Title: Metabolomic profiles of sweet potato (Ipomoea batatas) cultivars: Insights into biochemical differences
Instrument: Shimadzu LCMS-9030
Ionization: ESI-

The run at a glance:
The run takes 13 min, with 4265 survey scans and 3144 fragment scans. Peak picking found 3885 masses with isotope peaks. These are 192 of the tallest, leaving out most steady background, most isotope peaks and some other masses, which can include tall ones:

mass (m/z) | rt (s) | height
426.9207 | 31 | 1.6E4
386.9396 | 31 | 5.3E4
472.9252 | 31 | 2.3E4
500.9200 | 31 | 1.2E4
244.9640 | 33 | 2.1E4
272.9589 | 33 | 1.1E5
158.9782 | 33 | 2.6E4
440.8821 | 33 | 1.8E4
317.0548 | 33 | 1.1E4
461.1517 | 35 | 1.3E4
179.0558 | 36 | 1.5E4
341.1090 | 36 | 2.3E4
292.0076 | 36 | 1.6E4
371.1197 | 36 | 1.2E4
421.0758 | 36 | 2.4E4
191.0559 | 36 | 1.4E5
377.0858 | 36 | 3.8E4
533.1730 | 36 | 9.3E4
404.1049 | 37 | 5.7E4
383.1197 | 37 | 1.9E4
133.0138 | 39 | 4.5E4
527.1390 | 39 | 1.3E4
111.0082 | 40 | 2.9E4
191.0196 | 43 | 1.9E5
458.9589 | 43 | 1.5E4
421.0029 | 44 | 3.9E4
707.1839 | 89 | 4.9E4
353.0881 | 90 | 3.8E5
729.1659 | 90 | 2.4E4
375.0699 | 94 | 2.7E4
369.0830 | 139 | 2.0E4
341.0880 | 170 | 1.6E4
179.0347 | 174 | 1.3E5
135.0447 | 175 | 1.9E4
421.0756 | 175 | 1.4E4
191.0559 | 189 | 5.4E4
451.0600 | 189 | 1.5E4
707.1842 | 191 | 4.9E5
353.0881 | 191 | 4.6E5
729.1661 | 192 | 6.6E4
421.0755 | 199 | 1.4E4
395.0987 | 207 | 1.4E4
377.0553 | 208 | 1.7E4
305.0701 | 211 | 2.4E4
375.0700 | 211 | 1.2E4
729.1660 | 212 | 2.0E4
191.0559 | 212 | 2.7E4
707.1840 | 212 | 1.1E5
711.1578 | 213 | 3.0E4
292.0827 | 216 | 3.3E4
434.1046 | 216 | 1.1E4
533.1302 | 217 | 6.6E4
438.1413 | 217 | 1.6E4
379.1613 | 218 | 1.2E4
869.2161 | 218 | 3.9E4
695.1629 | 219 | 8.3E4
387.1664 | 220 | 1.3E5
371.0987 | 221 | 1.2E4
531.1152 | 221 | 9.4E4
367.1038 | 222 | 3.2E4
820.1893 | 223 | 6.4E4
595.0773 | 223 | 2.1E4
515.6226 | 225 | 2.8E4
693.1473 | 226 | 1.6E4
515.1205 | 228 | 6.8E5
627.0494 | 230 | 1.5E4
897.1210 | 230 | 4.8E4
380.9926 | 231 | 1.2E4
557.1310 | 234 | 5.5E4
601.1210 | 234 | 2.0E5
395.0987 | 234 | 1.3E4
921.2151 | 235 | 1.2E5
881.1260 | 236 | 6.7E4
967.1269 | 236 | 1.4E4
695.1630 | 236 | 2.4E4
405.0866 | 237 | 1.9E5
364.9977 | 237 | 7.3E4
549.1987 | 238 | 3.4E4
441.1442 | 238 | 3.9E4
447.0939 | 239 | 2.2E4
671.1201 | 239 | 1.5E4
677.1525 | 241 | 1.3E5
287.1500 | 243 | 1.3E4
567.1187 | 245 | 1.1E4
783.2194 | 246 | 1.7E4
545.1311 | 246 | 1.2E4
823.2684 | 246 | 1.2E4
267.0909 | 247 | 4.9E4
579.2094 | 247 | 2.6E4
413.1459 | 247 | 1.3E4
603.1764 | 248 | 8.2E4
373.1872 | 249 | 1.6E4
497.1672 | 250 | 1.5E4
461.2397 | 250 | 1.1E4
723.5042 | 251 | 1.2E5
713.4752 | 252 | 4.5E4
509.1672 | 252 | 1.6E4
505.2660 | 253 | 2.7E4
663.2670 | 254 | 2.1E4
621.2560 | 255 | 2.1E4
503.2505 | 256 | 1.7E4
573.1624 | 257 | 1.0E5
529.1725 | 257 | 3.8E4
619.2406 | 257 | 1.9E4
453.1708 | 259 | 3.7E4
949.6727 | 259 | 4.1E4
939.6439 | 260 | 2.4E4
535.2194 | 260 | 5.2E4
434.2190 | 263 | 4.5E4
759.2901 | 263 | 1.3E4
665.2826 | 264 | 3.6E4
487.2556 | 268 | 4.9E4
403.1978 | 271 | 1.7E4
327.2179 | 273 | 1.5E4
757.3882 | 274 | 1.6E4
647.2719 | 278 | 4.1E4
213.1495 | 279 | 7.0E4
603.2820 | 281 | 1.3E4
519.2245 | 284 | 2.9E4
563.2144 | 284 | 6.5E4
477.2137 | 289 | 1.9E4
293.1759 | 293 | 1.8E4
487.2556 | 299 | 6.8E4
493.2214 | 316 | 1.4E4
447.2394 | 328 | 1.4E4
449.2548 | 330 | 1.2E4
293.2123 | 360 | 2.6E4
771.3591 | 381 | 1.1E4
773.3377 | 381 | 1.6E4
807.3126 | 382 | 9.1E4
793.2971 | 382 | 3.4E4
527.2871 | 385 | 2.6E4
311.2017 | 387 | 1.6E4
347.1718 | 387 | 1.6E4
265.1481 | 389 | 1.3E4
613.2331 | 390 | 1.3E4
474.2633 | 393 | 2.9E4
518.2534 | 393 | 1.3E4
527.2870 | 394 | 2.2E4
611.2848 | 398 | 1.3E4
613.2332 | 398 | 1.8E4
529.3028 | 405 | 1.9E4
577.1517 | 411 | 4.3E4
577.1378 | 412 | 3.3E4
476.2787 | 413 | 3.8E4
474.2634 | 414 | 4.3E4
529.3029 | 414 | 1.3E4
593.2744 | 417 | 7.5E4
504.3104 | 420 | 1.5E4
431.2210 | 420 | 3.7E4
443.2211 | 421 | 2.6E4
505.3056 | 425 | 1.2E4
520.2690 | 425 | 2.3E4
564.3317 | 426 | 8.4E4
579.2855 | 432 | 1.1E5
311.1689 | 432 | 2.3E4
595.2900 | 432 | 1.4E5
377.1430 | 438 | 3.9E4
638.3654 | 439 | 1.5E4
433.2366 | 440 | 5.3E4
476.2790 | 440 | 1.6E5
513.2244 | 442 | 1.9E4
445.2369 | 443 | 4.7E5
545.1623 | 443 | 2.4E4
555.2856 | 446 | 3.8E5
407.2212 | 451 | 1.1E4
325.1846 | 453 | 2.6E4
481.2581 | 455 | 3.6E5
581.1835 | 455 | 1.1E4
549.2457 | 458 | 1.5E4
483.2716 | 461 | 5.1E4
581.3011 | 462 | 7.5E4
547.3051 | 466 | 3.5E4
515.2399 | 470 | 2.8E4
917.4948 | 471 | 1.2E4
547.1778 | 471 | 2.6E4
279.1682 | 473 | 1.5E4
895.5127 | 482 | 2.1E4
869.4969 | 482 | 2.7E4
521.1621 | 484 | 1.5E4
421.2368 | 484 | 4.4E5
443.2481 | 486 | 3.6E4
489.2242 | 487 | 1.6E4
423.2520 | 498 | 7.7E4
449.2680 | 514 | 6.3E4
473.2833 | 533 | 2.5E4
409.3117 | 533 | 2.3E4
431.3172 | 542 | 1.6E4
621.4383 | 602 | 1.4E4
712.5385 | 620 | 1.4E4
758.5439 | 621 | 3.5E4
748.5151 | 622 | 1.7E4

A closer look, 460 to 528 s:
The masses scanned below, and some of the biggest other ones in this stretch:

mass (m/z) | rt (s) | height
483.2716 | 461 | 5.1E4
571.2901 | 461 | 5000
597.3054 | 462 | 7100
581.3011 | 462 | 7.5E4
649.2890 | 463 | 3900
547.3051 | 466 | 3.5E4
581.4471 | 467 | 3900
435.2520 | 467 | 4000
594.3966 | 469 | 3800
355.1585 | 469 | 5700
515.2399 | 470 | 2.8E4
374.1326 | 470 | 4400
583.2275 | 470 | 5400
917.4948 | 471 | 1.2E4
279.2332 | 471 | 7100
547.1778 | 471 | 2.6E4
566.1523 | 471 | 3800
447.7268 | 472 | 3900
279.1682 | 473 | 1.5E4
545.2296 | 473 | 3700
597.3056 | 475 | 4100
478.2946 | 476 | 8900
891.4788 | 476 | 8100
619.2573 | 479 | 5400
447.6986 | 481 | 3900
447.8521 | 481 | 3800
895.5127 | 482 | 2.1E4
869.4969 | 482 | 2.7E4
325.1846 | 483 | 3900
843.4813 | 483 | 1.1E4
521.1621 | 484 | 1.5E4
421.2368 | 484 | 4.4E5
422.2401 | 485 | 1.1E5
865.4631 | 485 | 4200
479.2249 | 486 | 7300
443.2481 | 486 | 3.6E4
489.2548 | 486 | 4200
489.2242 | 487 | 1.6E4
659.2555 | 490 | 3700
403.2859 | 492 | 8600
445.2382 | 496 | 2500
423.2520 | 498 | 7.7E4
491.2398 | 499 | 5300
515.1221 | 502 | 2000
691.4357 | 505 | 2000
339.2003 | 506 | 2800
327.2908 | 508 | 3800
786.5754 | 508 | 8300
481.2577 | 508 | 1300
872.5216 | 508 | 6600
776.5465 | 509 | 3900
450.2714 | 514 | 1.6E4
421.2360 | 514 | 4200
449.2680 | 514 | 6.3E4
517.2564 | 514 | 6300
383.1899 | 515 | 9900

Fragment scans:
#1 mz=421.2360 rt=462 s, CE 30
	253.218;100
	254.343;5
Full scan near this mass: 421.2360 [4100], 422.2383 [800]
Composition C20H38O7P-; not identified further. A better scan would help confirm this.

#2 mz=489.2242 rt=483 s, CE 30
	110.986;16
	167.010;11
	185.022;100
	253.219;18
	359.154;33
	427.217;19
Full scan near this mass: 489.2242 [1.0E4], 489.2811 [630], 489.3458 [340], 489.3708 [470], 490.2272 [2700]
This mass peaks at the same time as that of scan 1, and the two masses fit one molecule, C20H39O7P, as [M-H]- there and [M-H+HCOONa]- here. So this ion is probably C21H39NaO9P-.

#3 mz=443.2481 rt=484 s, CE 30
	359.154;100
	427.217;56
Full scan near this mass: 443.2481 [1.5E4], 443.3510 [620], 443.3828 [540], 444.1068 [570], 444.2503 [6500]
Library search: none. Candidate ion formulas, none certain: C23H39O6S- 0.85. Top candidate: [M-H]- of C23H40O6S. If C23H39O6S-: fragment formulas: 427.217 C22H35O6S-, 359.154 C17H27O6S-.

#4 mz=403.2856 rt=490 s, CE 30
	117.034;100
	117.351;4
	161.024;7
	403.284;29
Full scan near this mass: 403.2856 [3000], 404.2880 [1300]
Ion C25H39O4-, likely [M-H]- of C25H40O4; structure open.
Annotated peaks: m/z 117.034 C8H5O- | m/z 161.024 C9H5O3- | m/z 403.284 C25H39O4- precursor
Structure candidates for C25H40O4 [M-H]-, most likely first: bis(2-ethylhexyl) 2-phenylpropanedioate, CCCCC(CC)COC(=O)C(C(=O)OCC(CC)CCCC)c1ccccc1: 0.16 | hexadecyl 3-(3,4-dihydroxyphenyl)prop-2-enoate, CCCCCCCCCCCCCCCCOC(=O)C=Cc1ccc(O)c(O)c1: 0.11 | bis(2-ethylhexyl) cyclohepta-1,3,6-triene-1,2-dicarboxylate, CCCCC(CC)COC(=O)C1=C(C(=O)OCC(CC)CCCC)C=CCC=C1: 0.04 | not listed: 0.69

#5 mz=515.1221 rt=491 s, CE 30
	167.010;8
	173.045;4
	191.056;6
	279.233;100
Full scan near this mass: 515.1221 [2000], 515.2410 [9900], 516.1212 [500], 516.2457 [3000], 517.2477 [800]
Composition C25H23O12-; not identified further. A better scan would help confirm this. Much of the strong signal is not assigned to this ion. The spectrum may be mixed.

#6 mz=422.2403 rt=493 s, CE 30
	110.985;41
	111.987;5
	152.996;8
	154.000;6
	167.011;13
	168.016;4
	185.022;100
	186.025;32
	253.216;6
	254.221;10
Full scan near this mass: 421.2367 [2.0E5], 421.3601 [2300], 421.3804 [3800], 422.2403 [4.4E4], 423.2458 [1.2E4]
Ion C20H38O7P-, likely [M-H]- of C20H39O7P; structure open. The selected precursor is its M+1 isotope peak.

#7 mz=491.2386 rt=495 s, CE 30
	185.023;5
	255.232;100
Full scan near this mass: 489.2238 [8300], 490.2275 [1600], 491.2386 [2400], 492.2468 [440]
Tentative composition C21H41NaO9P-. This ion alone may not settle the call.
Annotated peaks: m/z 255.232 C16H31O2-

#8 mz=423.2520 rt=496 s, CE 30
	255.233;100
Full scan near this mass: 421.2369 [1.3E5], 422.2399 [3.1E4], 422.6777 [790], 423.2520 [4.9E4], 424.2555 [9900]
Tentatively CCCCCCCCCCCCCCCC(=O)OCC(O)COP(=O)(O)OC or a related isomer (C20H41O7P, [M-H]-).
Annotated peaks: m/z 255.233 C16H31O2-

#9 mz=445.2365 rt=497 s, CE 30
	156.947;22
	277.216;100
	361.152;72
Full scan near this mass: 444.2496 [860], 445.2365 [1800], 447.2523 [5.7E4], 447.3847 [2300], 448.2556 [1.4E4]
Ion C22H38O7P-, likely [M-H]- of C22H39O7P; structure open. Likely class: Glycerophospholipids. A better scan would help confirm this.
Annotated peaks: m/z 277.216 C18H29O2-
Structure candidates for C22H39O7P [M-H]-, most likely first: CCC=CCC=CCC=CCCCCCCCC(=O)OCC(O)COP(=O)(O)OC (in silico): 0.12 | CCC=CCC=CCC=CCCCCCCCC(=O)OC(CO)COP(=O)(O)OC (in silico): 0.04 | not listed: 0.84

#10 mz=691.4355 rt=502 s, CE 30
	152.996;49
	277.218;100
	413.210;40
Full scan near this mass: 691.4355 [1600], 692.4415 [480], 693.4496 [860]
Composition C39H64O8P-; not identified further. Likely class: Glycerophospholipids.
Annotated peaks: m/z 152.996 C3H6O5P- | m/z 277.218 C18H29O2- | m/z 413.210 C21H34O6P-

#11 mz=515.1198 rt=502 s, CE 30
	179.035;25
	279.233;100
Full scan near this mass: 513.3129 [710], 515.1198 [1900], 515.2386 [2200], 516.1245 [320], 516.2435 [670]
Tentative composition C25H23O12-. A better scan would help confirm this. Much of the strong signal is not assigned to this ion. The spectrum may be mixed.

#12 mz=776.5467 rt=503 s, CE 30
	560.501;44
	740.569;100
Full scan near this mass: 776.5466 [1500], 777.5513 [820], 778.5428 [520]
A weak lead: HexCer 36:2;O3, C42H79NO9, [M+Cl]-.
Annotated peaks: m/z 740.569 C42H78NO9-

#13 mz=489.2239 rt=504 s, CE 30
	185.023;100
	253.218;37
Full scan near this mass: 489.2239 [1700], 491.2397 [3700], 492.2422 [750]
This mass peaks at the same time as that of scan 1, and the two masses fit one molecule, C20H39O7P, as [M-H]- there and [M-H+HCOONa]- here. The ion is then C21H39NaO9P-.

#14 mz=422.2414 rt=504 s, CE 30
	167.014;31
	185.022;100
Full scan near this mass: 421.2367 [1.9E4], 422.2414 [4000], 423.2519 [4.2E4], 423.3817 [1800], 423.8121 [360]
Tentative composition C20H38O7P-. The selected precursor is its M+1 isotope peak.

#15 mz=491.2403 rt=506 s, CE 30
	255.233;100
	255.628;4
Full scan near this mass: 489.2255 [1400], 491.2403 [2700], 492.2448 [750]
Appears at about the same time as scan 8, and the two masses fit one molecule, C20H41O7P, as [M-H]- there and [M-H+HCOONa]- here. The ion is then C21H41NaO9P-.
Annotated peaks: m/z 255.233 C16H31O2-

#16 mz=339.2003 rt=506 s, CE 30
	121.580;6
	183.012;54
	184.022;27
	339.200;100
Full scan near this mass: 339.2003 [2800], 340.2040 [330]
Ion C19H31O3S-, likely [M-H]- of C19H32O3S; structure open.
Annotated peaks: m/z 183.012 C8H7O3S- | m/z 339.200 C19H31O3S- precursor

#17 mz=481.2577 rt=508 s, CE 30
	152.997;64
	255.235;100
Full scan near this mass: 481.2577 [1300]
Composition C22H42O9P-; not identified further. A better scan would help confirm this.

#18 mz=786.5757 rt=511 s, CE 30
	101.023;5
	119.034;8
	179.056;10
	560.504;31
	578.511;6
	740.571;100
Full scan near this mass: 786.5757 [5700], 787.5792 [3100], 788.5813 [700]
Comes out with scan 12, and together they fit one molecule, C42H79NO9, as [M+Cl]- there and [M+HCOO]- here. So this ion is probably C43H80NO11-.

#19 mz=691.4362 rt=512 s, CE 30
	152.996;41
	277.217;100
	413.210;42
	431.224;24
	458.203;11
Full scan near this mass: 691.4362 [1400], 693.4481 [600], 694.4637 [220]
PA 18:3_18:3, C39H65O8P, [M-H]-; phosphatidic acid by its class-specific fragments. Chain lengths come from the fragments; sn-positions and double-bond positions are open.
Annotated peaks: m/z 152.996 C3H6O5P- | m/z 277.217 C18H29O2- | m/z 413.210 C21H34O6P-

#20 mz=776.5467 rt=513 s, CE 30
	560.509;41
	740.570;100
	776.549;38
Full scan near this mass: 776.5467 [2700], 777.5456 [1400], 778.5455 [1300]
Tentative composition C42H79ClNO9-.

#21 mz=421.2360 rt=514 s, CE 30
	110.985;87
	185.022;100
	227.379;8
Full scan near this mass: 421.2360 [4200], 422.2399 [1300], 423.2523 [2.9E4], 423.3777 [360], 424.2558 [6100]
Ion C20H38O7P-, likely [M-H]- of C20H39O7P; structure open.
Annotated peaks: m/z 110.985 CH4O4P- | m/z 185.022 C4H10O6P-
Structure candidates for C20H39O7P [M-H]-, most likely first: CCCCCCC=CCCCCCCCC(=O)OCC(O)COP(=O)(O)OC (in silico): 0.14 | not listed: 0.86

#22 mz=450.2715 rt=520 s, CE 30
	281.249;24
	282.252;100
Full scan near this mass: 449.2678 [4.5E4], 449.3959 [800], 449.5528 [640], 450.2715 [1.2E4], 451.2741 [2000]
Composition C22H42O7P-; not identified further. The selected precursor is its M+1 isotope peak.

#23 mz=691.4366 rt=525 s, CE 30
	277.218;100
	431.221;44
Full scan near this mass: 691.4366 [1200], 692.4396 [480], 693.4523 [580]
Composition C39H64O8P-; not identified further. Likely class: Glycerophospholipids. A better scan would help confirm this.
Annotated peaks: m/z 277.218 C18H29O2- | m/z 431.221 C21H36O7P-

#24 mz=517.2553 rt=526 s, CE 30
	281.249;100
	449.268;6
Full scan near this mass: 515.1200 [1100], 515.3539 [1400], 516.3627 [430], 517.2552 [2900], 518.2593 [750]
Ion C23H43NaO9P-, likely [M-H+HCOONa]- of C22H43O7P; structure open. Likely class: Glycerophospholipids. This ion alone may not settle the call.
Annotated peaks: m/z 281.249 C18H33O2- | m/z 449.268 C22H42O7P-

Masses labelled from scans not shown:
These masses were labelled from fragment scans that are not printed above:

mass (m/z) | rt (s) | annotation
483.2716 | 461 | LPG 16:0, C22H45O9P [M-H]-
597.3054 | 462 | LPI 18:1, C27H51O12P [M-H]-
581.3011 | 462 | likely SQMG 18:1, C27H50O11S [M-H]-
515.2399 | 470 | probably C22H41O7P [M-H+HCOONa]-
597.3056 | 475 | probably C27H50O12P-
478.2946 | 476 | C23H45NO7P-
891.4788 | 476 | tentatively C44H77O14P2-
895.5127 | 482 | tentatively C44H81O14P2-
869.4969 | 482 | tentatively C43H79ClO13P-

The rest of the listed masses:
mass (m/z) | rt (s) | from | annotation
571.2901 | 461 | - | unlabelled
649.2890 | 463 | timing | probably [M-H+HCOONa]- of the molecule that gives 581.3011 (likely SQMG 18:1)
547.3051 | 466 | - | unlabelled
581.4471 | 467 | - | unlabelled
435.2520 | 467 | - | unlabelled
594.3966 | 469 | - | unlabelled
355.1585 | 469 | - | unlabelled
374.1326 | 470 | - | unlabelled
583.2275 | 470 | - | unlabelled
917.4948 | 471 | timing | probably [2M+Na-2H]- of the molecule that gives 515.2399 (C22H41O7P)
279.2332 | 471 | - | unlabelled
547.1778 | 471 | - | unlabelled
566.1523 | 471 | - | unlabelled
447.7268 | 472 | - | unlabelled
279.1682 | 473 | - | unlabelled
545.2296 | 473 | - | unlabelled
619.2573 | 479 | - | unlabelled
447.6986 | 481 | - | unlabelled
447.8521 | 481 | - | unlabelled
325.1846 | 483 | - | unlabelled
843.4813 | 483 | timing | probably [2M-H]- of the molecule that gives 489.2242 (C20H39O7P)
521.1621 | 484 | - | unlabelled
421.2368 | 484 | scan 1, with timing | probably [M-H]- of the molecule that gives 489.2242 (C20H39O7P)
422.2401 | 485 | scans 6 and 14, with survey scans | probably an isotope peak of 421.2368
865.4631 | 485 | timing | probably [2M+Na-2H]- of the molecule that gives 489.2242 (C20H39O7P)
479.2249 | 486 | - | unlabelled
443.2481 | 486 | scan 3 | unlabelled
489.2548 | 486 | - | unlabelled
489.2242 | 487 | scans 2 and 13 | probably C20H39O7P [M-H+HCOONa]-
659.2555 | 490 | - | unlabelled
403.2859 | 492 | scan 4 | probably C25H40O4 [M-H]-
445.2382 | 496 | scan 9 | probably C22H39O7P [M-H]-
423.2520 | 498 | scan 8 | tentatively CCCCCCCCCCCCCCCC(=O)OCC(O)COP(=O)(O)OC or an isomer, C20H41O7P [M-H]-
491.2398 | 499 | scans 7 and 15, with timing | probably [M-H+HCOONa]- of the molecule that gives 423.2520 (tentatively CCCCCCCCCCCCCCCC(=O)OCC(O)COP(=O)(O)OC or an isomer)
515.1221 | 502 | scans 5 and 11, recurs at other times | probably C25H23O12- (the spectrum may be mixed) (perhaps background, or a peak's tail)
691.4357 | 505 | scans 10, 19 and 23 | PA 18:3_18:3, C39H65O8P [M-H]-
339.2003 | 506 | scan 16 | probably C19H32O3S [M-H]-
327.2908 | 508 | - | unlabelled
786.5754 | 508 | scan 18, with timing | probably [M+HCOO]- of the molecule that gives 776.5465 (tentatively HexCer 36:2;O3)
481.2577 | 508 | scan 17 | probably C22H42O9P-
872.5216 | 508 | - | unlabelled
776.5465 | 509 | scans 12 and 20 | tentatively HexCer 36:2;O3, C42H79NO9 [M+Cl]-
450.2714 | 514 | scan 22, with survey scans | probably an isotope peak of 449.2680
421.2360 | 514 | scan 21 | probably C20H39O7P [M-H]-
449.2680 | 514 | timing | probably [M-H]- of the molecule that gives 517.2564 (C22H43O7P)
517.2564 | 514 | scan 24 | probably C22H43O7P [M-H+HCOONa]-
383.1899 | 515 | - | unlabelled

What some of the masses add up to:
- At 462 s, 2 masses probably come from one molecule, likely SQMG 18:1 (C27H50O11S): 581.3011 [M-H]- and 649.2890 [M-H+HCOONa]-.
- At 470 s, 2 masses probably come from one molecule, C22H41O7P: 515.2399 [M-H+HCOONa]- and 917.4948 [2M+Na-2H]-.
- At 487 s, 4 masses probably come from one molecule, C20H39O7P: 489.2242 [M-H+HCOONa]-, 421.2368 [M-H]-, 843.4813 [2M-H]- and 865.4631 [2M+Na-2H]-.
- At 498 s, 2 masses probably come from one molecule, tentatively CCCCCCCCCCCCCCCC(=O)OCC(O)COP(=O)(O)OC or an isomer (C20H41O7P): 423.2520 [M-H]- and 491.2398 [M-H+HCOONa]-.
- At 509 s, 2 masses probably come from one molecule, tentatively HexCer 36:2;O3 (C42H79NO9): 776.5465 [M+Cl]- and 786.5754 [M+HCOO]-.
- At 514 s, 2 masses probably come from one molecule, C22H43O7P: 517.2564 [M-H+HCOONa]- and 449.2680 [M-H]-.